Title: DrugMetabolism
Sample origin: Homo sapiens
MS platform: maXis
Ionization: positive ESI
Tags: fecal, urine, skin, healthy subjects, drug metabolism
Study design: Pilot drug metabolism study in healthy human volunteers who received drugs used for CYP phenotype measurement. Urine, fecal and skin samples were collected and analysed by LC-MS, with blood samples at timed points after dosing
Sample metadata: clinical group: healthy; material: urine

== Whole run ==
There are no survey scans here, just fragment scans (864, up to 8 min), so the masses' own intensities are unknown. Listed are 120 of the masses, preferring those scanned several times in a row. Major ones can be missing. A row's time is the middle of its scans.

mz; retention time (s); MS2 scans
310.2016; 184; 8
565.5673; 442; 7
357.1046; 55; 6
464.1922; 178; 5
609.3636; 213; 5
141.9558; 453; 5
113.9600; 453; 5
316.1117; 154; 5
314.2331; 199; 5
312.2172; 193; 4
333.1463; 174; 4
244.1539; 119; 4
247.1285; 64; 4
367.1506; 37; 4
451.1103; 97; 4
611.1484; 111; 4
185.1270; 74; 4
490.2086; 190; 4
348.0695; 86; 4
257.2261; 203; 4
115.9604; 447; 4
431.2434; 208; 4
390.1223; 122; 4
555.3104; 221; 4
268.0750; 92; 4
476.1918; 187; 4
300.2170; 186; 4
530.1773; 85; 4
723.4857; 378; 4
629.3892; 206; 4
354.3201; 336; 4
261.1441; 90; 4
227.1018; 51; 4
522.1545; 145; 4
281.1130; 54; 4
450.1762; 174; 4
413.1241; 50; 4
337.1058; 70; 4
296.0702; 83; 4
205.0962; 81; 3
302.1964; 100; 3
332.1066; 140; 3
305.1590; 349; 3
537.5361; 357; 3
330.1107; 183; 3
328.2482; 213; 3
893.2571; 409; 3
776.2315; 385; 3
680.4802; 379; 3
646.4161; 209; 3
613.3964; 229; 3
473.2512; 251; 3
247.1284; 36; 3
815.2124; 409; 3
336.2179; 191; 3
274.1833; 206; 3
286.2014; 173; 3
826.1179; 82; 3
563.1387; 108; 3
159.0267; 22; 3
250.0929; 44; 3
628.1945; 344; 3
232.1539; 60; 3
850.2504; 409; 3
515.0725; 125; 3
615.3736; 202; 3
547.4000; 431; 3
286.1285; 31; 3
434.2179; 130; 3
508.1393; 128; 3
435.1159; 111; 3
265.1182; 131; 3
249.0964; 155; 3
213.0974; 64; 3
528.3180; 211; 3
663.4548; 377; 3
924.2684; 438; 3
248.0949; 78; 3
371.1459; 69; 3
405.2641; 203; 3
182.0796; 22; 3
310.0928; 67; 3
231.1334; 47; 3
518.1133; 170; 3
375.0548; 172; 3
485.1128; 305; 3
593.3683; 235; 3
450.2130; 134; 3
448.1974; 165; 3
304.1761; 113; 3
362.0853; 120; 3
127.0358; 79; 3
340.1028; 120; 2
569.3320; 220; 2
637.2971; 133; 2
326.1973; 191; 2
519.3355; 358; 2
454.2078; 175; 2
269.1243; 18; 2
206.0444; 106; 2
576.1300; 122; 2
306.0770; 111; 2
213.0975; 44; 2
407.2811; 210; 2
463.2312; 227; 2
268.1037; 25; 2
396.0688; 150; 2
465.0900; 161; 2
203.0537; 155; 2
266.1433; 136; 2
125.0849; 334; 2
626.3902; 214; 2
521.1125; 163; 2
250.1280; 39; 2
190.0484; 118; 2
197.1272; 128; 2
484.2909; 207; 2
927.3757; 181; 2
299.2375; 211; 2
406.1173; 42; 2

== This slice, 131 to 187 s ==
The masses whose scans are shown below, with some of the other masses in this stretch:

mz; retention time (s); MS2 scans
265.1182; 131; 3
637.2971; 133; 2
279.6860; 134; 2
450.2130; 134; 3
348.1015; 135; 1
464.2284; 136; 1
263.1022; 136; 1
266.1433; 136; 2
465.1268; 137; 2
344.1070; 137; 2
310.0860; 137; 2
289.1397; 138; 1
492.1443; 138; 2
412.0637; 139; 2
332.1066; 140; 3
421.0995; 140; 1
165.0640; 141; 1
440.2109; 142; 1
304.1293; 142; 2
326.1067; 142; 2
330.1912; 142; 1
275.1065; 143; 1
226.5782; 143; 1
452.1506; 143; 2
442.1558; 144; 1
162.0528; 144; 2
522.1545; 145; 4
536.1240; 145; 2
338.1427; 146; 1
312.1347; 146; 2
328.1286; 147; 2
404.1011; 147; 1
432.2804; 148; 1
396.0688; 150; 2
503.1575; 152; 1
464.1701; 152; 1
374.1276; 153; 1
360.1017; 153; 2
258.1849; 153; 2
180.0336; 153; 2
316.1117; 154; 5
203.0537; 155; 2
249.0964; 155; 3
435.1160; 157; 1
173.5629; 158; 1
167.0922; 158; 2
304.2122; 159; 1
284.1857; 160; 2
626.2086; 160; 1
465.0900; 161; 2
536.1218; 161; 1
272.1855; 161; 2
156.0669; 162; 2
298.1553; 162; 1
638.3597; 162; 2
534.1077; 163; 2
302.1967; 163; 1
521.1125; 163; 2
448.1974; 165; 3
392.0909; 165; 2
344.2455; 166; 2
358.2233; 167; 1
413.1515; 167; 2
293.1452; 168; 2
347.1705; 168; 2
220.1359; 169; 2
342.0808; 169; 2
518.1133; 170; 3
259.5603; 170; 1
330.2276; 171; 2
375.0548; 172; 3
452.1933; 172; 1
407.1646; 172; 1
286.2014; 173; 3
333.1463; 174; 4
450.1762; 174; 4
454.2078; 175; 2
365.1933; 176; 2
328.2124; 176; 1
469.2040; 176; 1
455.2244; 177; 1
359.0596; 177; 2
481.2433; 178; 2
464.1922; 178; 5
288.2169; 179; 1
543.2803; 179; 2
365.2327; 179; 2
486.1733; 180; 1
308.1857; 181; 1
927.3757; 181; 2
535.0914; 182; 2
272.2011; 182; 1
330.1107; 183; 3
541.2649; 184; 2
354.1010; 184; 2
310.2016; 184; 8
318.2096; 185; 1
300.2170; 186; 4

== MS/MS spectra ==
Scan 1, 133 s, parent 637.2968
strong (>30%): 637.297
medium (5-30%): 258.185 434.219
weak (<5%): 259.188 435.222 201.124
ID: C31H45N2O12+; most likely C31H44N2O12 as [M+H]+. No structure assigned. Class: Morphinans.
Assigned peaks:
258.185 C17H24NO+
434.219 C16H36NO12+
637.297 C31H45N2O12+ precursor

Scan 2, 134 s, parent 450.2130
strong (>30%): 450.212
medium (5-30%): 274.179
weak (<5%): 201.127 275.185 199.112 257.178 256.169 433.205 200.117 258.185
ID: C23H32NO8+; most likely C23H31NO8 as [M+H]+. No structure assigned.
Assigned peaks:
199.112 C14H15O+
201.127 C14H17O+
256.169 C17H22NO+
258.185 C17H24NO+
274.179 C17H24NO2+
450.212 C23H32NO8+ precursor
Ranked candidates for C23H31NO8 [M+H]+:
C[N+]1([O-])CCC23CCCCC2C1Cc1ccc(OC2OC(C(=O)O)C(O)C(O)C2O)cc13 (in silico) (11%)
CN1CCC23CCCCC2C1C(O)c1ccc(OC2OC(C(=O)O)C(O)C(O)C2O)cc13 (11%)
something else (78%)

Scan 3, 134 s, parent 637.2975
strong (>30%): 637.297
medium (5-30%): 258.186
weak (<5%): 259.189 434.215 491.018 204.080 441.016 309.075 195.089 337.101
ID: C31H45N2O12+; most likely C31H44N2O12 as [M+H]+. No structure assigned. Class: Morphinans. A better scan would help confirm this.
Assigned peaks:
195.089 C13H11N2+
204.080 C15H10N+
258.186 C17H24NO+
434.215 C23H32NO7+
637.297 C31H45N2O12+ precursor

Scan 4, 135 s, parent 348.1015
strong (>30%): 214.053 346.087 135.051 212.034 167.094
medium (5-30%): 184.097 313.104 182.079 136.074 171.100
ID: C16H18N3O4S+; most likely C16H17N3O4S as [M+H]+. No structure assigned. Class: Benzimidazoles.
Assigned peaks:
136.074 C8H10NO+
167.094 C9H13NO2+•
182.079 C9H12NO3+
184.097 C9H14NO3+
214.053 C9H12NO3S+
313.104 C16H15N3O4+•
Ranked candidates for C16H17N3O4S [M+H]+:
COc1c(CO)cnc(CS(=O)c2nc3ccc(O)cc3[nH]2)c1C (in silico) (12%)
something else (88%)

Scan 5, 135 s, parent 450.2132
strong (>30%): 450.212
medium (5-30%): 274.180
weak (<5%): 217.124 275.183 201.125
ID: C23H32NO8+; most likely C23H31NO8 as [M+H]+. No structure assigned.
Assigned peaks:
201.125 C14H17O+
274.180 C17H24NO2+
450.212 C23H32NO8+ precursor
Ranked candidates for C23H31NO8 [M+H]+:
C[N+]1([O-])CCC23CCCCC2C1Cc1ccc(OC2OC(C(=O)O)C(O)C(O)C2O)cc13 (in silico) (11%)
CN1CCC23CCCCC2C1C(O)c1ccc(OC2OC(C(=O)O)C(O)C(O)C2O)cc13 (11%)
something else (78%)

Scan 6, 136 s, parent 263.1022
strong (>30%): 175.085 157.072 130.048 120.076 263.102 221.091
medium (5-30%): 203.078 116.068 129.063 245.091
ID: C13H15N2O4+; most likely C13H14N2O4 as [M+H]+. No structure assigned.
Assigned peaks:
130.048 C5H8NO3+
175.085 C10H11N2O+ (loss of C3H4O3)
221.091 C11H13N2O3+ (loss of C2H2O)
245.091 C13H13N2O3+ (loss of H2O)
263.102 C13H15N2O4+ precursor

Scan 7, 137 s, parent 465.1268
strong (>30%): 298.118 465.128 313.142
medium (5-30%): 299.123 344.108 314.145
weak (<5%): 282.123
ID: Ranked ion formulas (unconfirmed): C20H25N4O5S2+, score 0.08.

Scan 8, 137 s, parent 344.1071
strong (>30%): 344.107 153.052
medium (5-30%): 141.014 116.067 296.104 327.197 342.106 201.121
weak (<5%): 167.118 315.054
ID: Neutral losses: CH4S to 296.104.

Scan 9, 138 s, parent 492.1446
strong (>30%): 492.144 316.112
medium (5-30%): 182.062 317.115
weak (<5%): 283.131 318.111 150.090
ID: Best ion formula, uncertain: C22H26N3O8S+.
Assigned peaks:
150.090 C9H12NO+
182.062 C9H12NOS+
492.144 C22H26N3O8S+ precursor
Ranked candidates for C22H25N3O8S [M+H]+:
COc1c(C)cnc(CSc2nc3ccc(OC4OC(C(=O)O)C(O)C(O)C4O)cc3[nH]2)c1C (in silico) (17%)
something else (83%)

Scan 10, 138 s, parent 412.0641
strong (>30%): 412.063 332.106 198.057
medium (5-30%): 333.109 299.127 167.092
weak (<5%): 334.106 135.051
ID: Best ion formula, uncertain: C16H18N3O6S2+. A better scan would help confirm this.
Assigned peaks:
198.057 C9H12NO2S+
299.127 C16H17N3O3+•
332.106 C16H18N3O3S+ (loss of SO3)
412.063 C16H18N3O6S2+ precursor
Ranked candidates for C16H17N3O6S2 [M+H]+:
COc1c(C)cnc(CS(=O)c2nc3ccc(OS(=O)(=O)O)cc3[nH]2)c1C (in silico) (11%)
something else (89%)

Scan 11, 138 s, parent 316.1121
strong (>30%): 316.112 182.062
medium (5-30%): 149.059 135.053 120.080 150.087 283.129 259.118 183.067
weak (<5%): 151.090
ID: Tentatively 5-O-Desmethyl Omeprazole Sulfide, COc1c(C)cnc(CSc2nc3ccc(O)cc3[nH]2)c1C (C16H17N3O2S, [M+H]+). A better scan would help confirm this.
Assigned peaks:
120.080 C8H10N+
149.059 C9H9O2+
182.062 C9H12NOS+
283.129 C16H17N3O2+•
Ranked candidates for C16H17N3O2S [M+H]+:
5-O-Desmethyl Omeprazole Sulfide, COc1c(C)cnc(CSc2nc3ccc(O)cc3[nH]2)c1C (66%)
something else (34%)

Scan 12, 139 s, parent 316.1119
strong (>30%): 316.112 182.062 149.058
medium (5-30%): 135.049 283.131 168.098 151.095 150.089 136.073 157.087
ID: Tentatively 5-O-Desmethyl Omeprazole Sulfide, COc1c(C)cnc(CSc2nc3ccc(O)cc3[nH]2)c1C (C16H17N3O2S, [M+H]+). Class: Benzimidazoles.
Assigned peaks:
149.058 C9H9O2+
157.087 C11H11N+•
182.062 C9H12NOS+
283.131 C16H17N3O2+•
316.112 C16H18N3O2S+ precursor
Ranked candidates for C16H17N3O2S [M+H]+:
5-O-Desmethyl Omeprazole Sulfide, COc1c(C)cnc(CSc2nc3ccc(O)cc3[nH]2)c1C (52%)
something else (48%)

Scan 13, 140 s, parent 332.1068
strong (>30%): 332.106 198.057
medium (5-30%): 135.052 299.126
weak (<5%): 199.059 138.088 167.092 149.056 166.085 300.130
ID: Tentatively COc1c(C)cnc(CS(=O)c2nc3ccc(O)cc3[nH]2)c1C (C16H17N3O3S, [M+H]+). A better scan would help confirm this.
Assigned peaks:
166.085 C9H12NO2+
198.057 C9H12NO2S+
299.126 C16H17N3O3+•
332.106 C16H18N3O3S+ precursor
Ranked candidates for C16H17N3O3S [M+H]+:
COc1c(C)cnc(CS(=O)c2nc3ccc(O)cc3[nH]2)c1C (68%)
something else (32%)

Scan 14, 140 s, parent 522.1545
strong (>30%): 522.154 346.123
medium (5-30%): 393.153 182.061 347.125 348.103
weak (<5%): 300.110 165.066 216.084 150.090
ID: C23H28N3O9S+; most likely C23H27N3O9S as [M+H]+. No structure assigned. A better scan would help confirm this.
Assigned peaks:
150.090 C9H12NO+
165.066 C8H9N2O2+
182.061 C9H12NOS+
393.153 C20H25O8+
522.154 C23H28N3O9S+ precursor

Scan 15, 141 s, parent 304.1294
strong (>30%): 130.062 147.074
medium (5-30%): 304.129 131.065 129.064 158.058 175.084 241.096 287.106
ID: Tentatively indol-3-ylacetylglutamine, NC(=O)CCC(NC(=O)Cc1c[nH]c2ccccc12)C(=O)O (C15H17N3O4, [M+H]+). Class: Carboxylic acids and derivatives.
Assigned peaks:
175.084 C10H11N2O+
241.096 C14H13N2O2+ (loss of CH5NO2)
304.129 C15H18N3O4+ precursor
Ranked candidates for C15H17N3O4 [M+H]+:
indol-3-ylacetylglutamine, NC(=O)CCC(NC(=O)Cc1c[nH]c2ccccc12)C(=O)O (66%)
NC(=O)CCC(NC(=O)Cc1cc2ccccc2[nH]1)C(=O)O (5%)
something else (29%)

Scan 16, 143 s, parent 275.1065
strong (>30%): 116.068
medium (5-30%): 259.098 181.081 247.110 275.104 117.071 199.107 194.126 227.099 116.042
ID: The ion is C11H19N2O4S+. A better scan would help confirm this. Some main peaks are unassigned, so the spectrum may be mixed.

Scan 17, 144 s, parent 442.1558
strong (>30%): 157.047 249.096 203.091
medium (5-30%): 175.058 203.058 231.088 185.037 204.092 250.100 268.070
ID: Best ion formula, uncertain: C16H28NO13+.
Assigned peaks:
175.058 C7H11O5+
203.058 C11H9NO3+•
203.091 C9H15O5+
231.088 C13H13NO3+•
249.096 C10H17O7+

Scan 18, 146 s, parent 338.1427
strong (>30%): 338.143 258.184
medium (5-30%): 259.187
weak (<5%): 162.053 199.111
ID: C17H24NO4S+; most likely C17H23NO4S as [M+H]+. No structure assigned. Class: Morphinans.
Assigned peaks:
199.111 C14H15O+
258.184 C17H24NO+ (loss of SO3)
338.143 C17H24NO4S+ precursor
Ranked candidates for C17H23NO4S [M+H]+:
CN1CCC23CCCCC2C1Cc1ccc(OS(=O)(=O)O)cc13 (in silico) (15%)
something else (85%)

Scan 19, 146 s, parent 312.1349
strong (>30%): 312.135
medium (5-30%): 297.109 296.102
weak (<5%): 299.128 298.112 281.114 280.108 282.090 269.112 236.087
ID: C17H18N3O3+; most likely C17H17N3O3 as [M+H]+. No structure assigned.
Assigned peaks:
280.108 C16H14N3O2+ (loss of CH4O)
281.114 C16H15N3O2+•
296.102 C16H14N3O3+ (loss of CH4)
297.109 C16H15N3O3+•
312.135 C17H18N3O3+ precursor

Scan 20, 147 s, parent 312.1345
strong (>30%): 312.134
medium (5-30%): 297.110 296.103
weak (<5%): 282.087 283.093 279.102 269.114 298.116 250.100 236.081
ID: C17H18N3O3+; most likely C17H17N3O3 as [M+H]+. No structure assigned.
Assigned peaks:
236.081 C14H10N3O+ (loss of C3H8O2)
269.114 C15H15N3O2+•
282.087 C15H12N3O3+ (loss of C2H6)
283.093 C15H13N3O3+•
296.103 C16H14N3O3+ (loss of CH4)
297.110 C16H15N3O3+•
312.134 C17H18N3O3+ precursor
Ranked candidates for C17H17N3O3 [M+H]+:
6,7-dimethoxy-N-(3-methoxyphenyl)quinazolin-4-amine, COc1cccc(Nc2ncnc3cc(OC)c(OC)cc23)c1 (7%)
COc1cc2ccn3c(C(C)C)nc4c(O)nc(c1OC)c2c43 (5%)
something else (88%)

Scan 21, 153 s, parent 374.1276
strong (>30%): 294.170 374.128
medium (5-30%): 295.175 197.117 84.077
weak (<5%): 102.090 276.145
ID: Neutral losses: SO3 to 294.170.

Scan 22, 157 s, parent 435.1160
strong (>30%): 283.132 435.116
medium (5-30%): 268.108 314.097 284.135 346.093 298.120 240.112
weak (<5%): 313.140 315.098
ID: Ranked ion formulas (unconfirmed): C19H23N4O4S2+, score 0.12.

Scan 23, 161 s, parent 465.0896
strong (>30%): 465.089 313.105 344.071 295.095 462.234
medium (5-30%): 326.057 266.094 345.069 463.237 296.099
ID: Ranked ion formulas (unconfirmed): C19H21N4O6S2+, score 0.20.

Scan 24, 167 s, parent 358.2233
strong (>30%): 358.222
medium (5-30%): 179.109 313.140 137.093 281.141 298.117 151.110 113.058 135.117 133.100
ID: Fragments with one fitting formula: 135.117 C10H15+, 133.100 C10H13+.

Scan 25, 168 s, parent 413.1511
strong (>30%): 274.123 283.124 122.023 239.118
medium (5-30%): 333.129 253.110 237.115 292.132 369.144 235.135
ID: Ranked ion formulas (unconfirmed): C22H25N2O4S+, score 0.13.

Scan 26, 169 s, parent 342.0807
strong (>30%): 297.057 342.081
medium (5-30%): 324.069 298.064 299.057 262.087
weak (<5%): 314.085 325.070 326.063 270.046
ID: C18H14ClFN3O+; most likely C18H13ClFN3O as [M+H]+. No structure assigned.
Assigned peaks:
270.046 C16H10ClFN+ (loss of C2H4N2O)
297.057 C17H11ClFN2+ (loss of CH3NO)
314.085 C17H14ClFN3+ (loss of CO)
324.069 C18H12ClFN3+ (loss of H2O)
342.081 C18H14ClFN3O+ precursor
Ranked candidates for C18H13ClFN3O [M+H]+:
alpha-Hydroxymidazolam, OCc1ncc2n1-c1ccc(Cl)cc1C(c1ccccc1F)=NC2 (25%)
4-hydroxymidazolam, Cc1ncc2n1-c1ccc(Cl)cc1C(c1ccccc1F)=NC2O (21%)
something else (54%)

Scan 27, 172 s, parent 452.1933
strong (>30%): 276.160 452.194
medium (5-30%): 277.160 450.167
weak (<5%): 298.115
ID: Best ion formula, uncertain: C22H30NO9+. A better scan would help confirm this.
Assigned peaks:
276.160 C16H22NO3+
452.194 C22H30NO9+ precursor

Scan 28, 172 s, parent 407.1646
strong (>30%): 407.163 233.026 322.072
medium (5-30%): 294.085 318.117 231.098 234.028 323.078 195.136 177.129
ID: No confident match or formula.

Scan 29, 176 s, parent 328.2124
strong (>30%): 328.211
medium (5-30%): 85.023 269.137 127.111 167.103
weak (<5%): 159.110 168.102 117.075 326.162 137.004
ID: Best ion formula, uncertain: C17H30NO5+. A better scan would help confirm this.

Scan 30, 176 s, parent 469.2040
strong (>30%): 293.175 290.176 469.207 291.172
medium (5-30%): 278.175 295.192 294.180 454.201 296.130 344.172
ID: Best ion formula, uncertain: C21H34NaO10+. A better scan would help confirm this.

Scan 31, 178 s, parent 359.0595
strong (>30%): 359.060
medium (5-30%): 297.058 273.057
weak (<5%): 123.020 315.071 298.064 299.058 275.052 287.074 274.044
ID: Likely metal adduct ion.

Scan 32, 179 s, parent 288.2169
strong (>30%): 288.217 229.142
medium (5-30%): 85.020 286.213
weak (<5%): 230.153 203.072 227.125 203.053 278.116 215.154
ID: Best ion formula, uncertain: C15H30NO4+.
Assigned peaks:
229.142 C12H21O4+ (loss of C3H9N)
288.217 C15H30NO4+ precursor

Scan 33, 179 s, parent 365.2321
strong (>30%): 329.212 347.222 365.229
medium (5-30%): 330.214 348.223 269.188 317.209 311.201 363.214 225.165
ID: The ion is C21H33O5+. Class: Steroids and steroid derivatives.
Assigned peaks:
269.188 C19H25O+
311.201 C21H27O2+ (loss of 3 H2O)
317.209 C20H29O3+ (loss of CH4O2)
329.212 C21H29O3+ (loss of 2 H2O)
347.222 C21H31O4+ (loss of H2O)
365.229 C21H33O5+ precursor

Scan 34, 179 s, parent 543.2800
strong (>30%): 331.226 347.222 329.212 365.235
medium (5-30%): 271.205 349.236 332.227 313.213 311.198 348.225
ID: C27H43O11+; most likely C27H42O11 as [M+H]+. No structure assigned.
Assigned peaks:
271.205 C19H27O+
313.213 C21H29O2+
331.226 C21H31O3+
347.222 C21H31O4+
349.236 C21H33O4+
Ranked candidates for C27H42O11 [M+H]+:
CC12CCC(OC3OC(C(=O)O)C(O)C(O)C3O)CC1CCC1C2C(=O)CC2(C)C1CCC2(O)C(O)CO (15%)
Cortolone-3-glucuronide, CC12CC(OC3OC(C(=O)O)C(O)C(O)C3O)CCC1CCC1C2C(=O)CC2(C)C1CCC2(O)C(O)CO (10%)
CC12CCC(O)CC1CCC1C2C(O)CC2(C)C1CCC2(O)C(=O)COC1OC(C(=O)O)C(O)C(O)C1O (4%)
something else (71%)

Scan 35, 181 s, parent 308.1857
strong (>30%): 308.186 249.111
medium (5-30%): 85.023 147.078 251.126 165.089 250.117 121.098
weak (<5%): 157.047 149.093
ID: The ion is C17H26NO4+. A better scan would help confirm this.

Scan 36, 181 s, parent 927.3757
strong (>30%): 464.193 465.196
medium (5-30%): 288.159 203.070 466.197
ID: C46H59N2O18+; most likely C23H29NO9 as [2M+H]+. No structure assigned. Another ion of the same compound would help confirm this.
Assigned peaks:
203.070 C12H11O3+
288.159 C17H22NO3+

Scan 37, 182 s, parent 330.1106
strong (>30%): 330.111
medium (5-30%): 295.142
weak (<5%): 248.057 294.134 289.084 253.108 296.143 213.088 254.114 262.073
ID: Best ion formula, uncertain: C16H17ClN5O+.
Assigned peaks:
248.057 C12H11ClN3O+ (loss of C4H6N2)
253.108 C14H13N4O+ (loss of C2H4ClN)
262.073 C13H13ClN3O+ (loss of C3H4N2)
289.084 C14H14ClN4O+ (loss of C2H3N)
294.134 C16H16N5O+ (loss of HCl)
295.142 C16H17N5O+•
330.111 C16H17ClN5O+ precursor

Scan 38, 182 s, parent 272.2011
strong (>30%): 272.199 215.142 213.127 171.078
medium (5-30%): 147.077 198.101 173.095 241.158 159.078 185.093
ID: The ion is C18H26NO+. Class: Morphinans. A better scan would help confirm this.
Assigned peaks:
173.095 C12H13O+ (loss of C6H13N)
213.127 C15H17O+ (loss of C3H9N)
215.142 C15H19O+ (loss of C3H7N)
241.158 C17H21O+ (loss of CH5N)
272.199 C18H26NO+ precursor

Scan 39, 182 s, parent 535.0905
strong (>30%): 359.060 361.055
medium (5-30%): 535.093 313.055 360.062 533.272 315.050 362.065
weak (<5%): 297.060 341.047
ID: Best ion formula, uncertain: C24H21ClFN2O9+.
Assigned peaks:
359.060 C18H13ClFN2O3+
535.093 C24H21ClFN2O9+ precursor

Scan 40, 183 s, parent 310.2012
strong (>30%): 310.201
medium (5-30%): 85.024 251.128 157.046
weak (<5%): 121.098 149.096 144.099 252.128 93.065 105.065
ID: The ion is C17H28NO4+.

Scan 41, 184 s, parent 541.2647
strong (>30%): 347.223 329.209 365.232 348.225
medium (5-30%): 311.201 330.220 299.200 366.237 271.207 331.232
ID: C27H41O11+; most likely C27H40O11 as [M+H]+. No structure assigned.

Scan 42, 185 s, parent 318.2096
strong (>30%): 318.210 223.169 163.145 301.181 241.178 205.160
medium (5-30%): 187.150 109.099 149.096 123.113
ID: Best ion formula, uncertain: C16H32NO3S+.
Assigned peaks:
149.096 C10H13O+
187.150 C11H23S+
205.160 C11H25OS+
223.169 C14H23O2+
241.178 C14H25O3+ (loss of C2H7NS)
301.181 C16H29O3S+ (loss of NH3)
318.210 C16H32NO3S+ precursor

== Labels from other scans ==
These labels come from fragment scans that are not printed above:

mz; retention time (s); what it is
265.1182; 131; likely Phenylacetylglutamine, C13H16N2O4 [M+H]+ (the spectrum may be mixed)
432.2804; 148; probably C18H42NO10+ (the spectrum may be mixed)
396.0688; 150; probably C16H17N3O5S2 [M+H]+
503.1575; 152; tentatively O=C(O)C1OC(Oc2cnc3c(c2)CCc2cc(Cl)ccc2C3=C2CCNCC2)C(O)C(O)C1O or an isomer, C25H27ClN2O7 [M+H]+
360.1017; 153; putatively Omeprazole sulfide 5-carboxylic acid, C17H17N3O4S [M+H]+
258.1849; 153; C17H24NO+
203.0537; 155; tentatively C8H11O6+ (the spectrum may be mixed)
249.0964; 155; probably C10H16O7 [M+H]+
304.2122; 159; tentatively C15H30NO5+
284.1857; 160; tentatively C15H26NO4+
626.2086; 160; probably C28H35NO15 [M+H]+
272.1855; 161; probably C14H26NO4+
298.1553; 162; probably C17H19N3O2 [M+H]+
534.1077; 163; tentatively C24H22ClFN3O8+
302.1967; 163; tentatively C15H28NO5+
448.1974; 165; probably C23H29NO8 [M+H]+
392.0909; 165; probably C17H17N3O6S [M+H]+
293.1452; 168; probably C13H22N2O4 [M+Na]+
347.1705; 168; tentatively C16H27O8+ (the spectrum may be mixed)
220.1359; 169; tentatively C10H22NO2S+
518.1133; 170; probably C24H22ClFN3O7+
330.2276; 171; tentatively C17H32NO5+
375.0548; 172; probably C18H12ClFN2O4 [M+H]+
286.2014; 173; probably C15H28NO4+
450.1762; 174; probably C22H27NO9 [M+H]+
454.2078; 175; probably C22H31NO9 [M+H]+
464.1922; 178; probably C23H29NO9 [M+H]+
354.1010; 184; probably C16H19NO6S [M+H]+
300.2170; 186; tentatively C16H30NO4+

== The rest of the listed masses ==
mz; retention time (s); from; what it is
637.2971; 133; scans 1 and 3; probably C31H44N2O12 [M+H]+
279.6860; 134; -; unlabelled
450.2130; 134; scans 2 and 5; probably C23H31NO8 [M+H]+
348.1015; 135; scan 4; probably C16H17N3O4S [M+H]+
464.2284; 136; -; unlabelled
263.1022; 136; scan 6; probably C13H14N2O4 [M+H]+
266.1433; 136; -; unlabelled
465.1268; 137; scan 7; unlabelled
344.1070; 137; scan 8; unlabelled
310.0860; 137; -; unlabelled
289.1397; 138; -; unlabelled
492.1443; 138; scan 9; tentatively C22H26N3O8S+
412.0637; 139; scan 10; tentatively C16H18N3O6S2+
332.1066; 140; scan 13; tentatively COc1c(C)cnc(CS(=O)c2nc3ccc(O)cc3[nH]2)c1C, C16H17N3O3S [M+H]+
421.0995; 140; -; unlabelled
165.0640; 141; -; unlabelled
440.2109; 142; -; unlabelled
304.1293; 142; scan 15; tentatively indol-3-ylacetylglutamine, C15H17N3O4 [M+H]+
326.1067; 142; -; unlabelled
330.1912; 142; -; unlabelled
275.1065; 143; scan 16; probably C11H19N2O4S+ (the spectrum may be mixed)
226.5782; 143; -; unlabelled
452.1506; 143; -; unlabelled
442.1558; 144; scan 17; tentatively C16H28NO13+
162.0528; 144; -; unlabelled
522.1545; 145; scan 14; probably C23H27N3O9S [M+H]+
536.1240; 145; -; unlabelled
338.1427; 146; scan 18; probably C17H23NO4S [M+H]+
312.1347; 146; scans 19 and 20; probably C17H17N3O3 [M+H]+
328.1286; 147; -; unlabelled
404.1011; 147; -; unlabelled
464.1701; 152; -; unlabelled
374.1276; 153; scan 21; unlabelled
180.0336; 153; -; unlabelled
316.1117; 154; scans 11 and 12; tentatively 5-O-Desmethyl Omeprazole Sulfide, C16H17N3O2S [M+H]+
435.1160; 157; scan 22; unlabelled
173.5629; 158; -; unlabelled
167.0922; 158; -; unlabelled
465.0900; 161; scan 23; unlabelled
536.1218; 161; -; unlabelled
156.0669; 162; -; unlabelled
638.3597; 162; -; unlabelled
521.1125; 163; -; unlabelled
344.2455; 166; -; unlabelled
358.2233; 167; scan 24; unlabelled
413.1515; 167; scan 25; unlabelled
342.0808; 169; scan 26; probably C18H13ClFN3O [M+H]+
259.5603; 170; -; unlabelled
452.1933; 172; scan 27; tentatively C22H30NO9+
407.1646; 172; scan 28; unlabelled
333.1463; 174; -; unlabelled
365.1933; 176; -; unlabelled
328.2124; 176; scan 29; tentatively C17H30NO5+
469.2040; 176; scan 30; tentatively C21H34NaO10+
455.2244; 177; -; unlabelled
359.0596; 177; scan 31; probably a metal adduct ion
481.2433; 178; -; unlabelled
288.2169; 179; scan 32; tentatively C15H30NO4+
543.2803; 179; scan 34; probably C27H42O11 [M+H]+
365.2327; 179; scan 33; C21H33O5+
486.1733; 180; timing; probably [M+Na]+ of the molecule that gives 464.1922 (C23H29NO9)
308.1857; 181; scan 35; probably C17H26NO4+
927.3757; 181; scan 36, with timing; probably [2M+H]+ of the molecule that gives 464.1922 (C23H29NO9)
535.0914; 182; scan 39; tentatively C24H21ClFN2O9+
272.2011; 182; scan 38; probably C18H26NO+
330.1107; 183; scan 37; tentatively C16H17ClN5O+
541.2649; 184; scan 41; probably C27H40O11 [M+H]+
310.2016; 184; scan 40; probably C17H28NO4+
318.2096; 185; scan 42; tentatively C16H32NO3S+

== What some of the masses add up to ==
- At 178 s, 3 masses probably come from one molecule, C23H29NO9: 464.1922 [M+H]+, 486.1733 [M+Na]+ and 927.3757 [2M+H]+.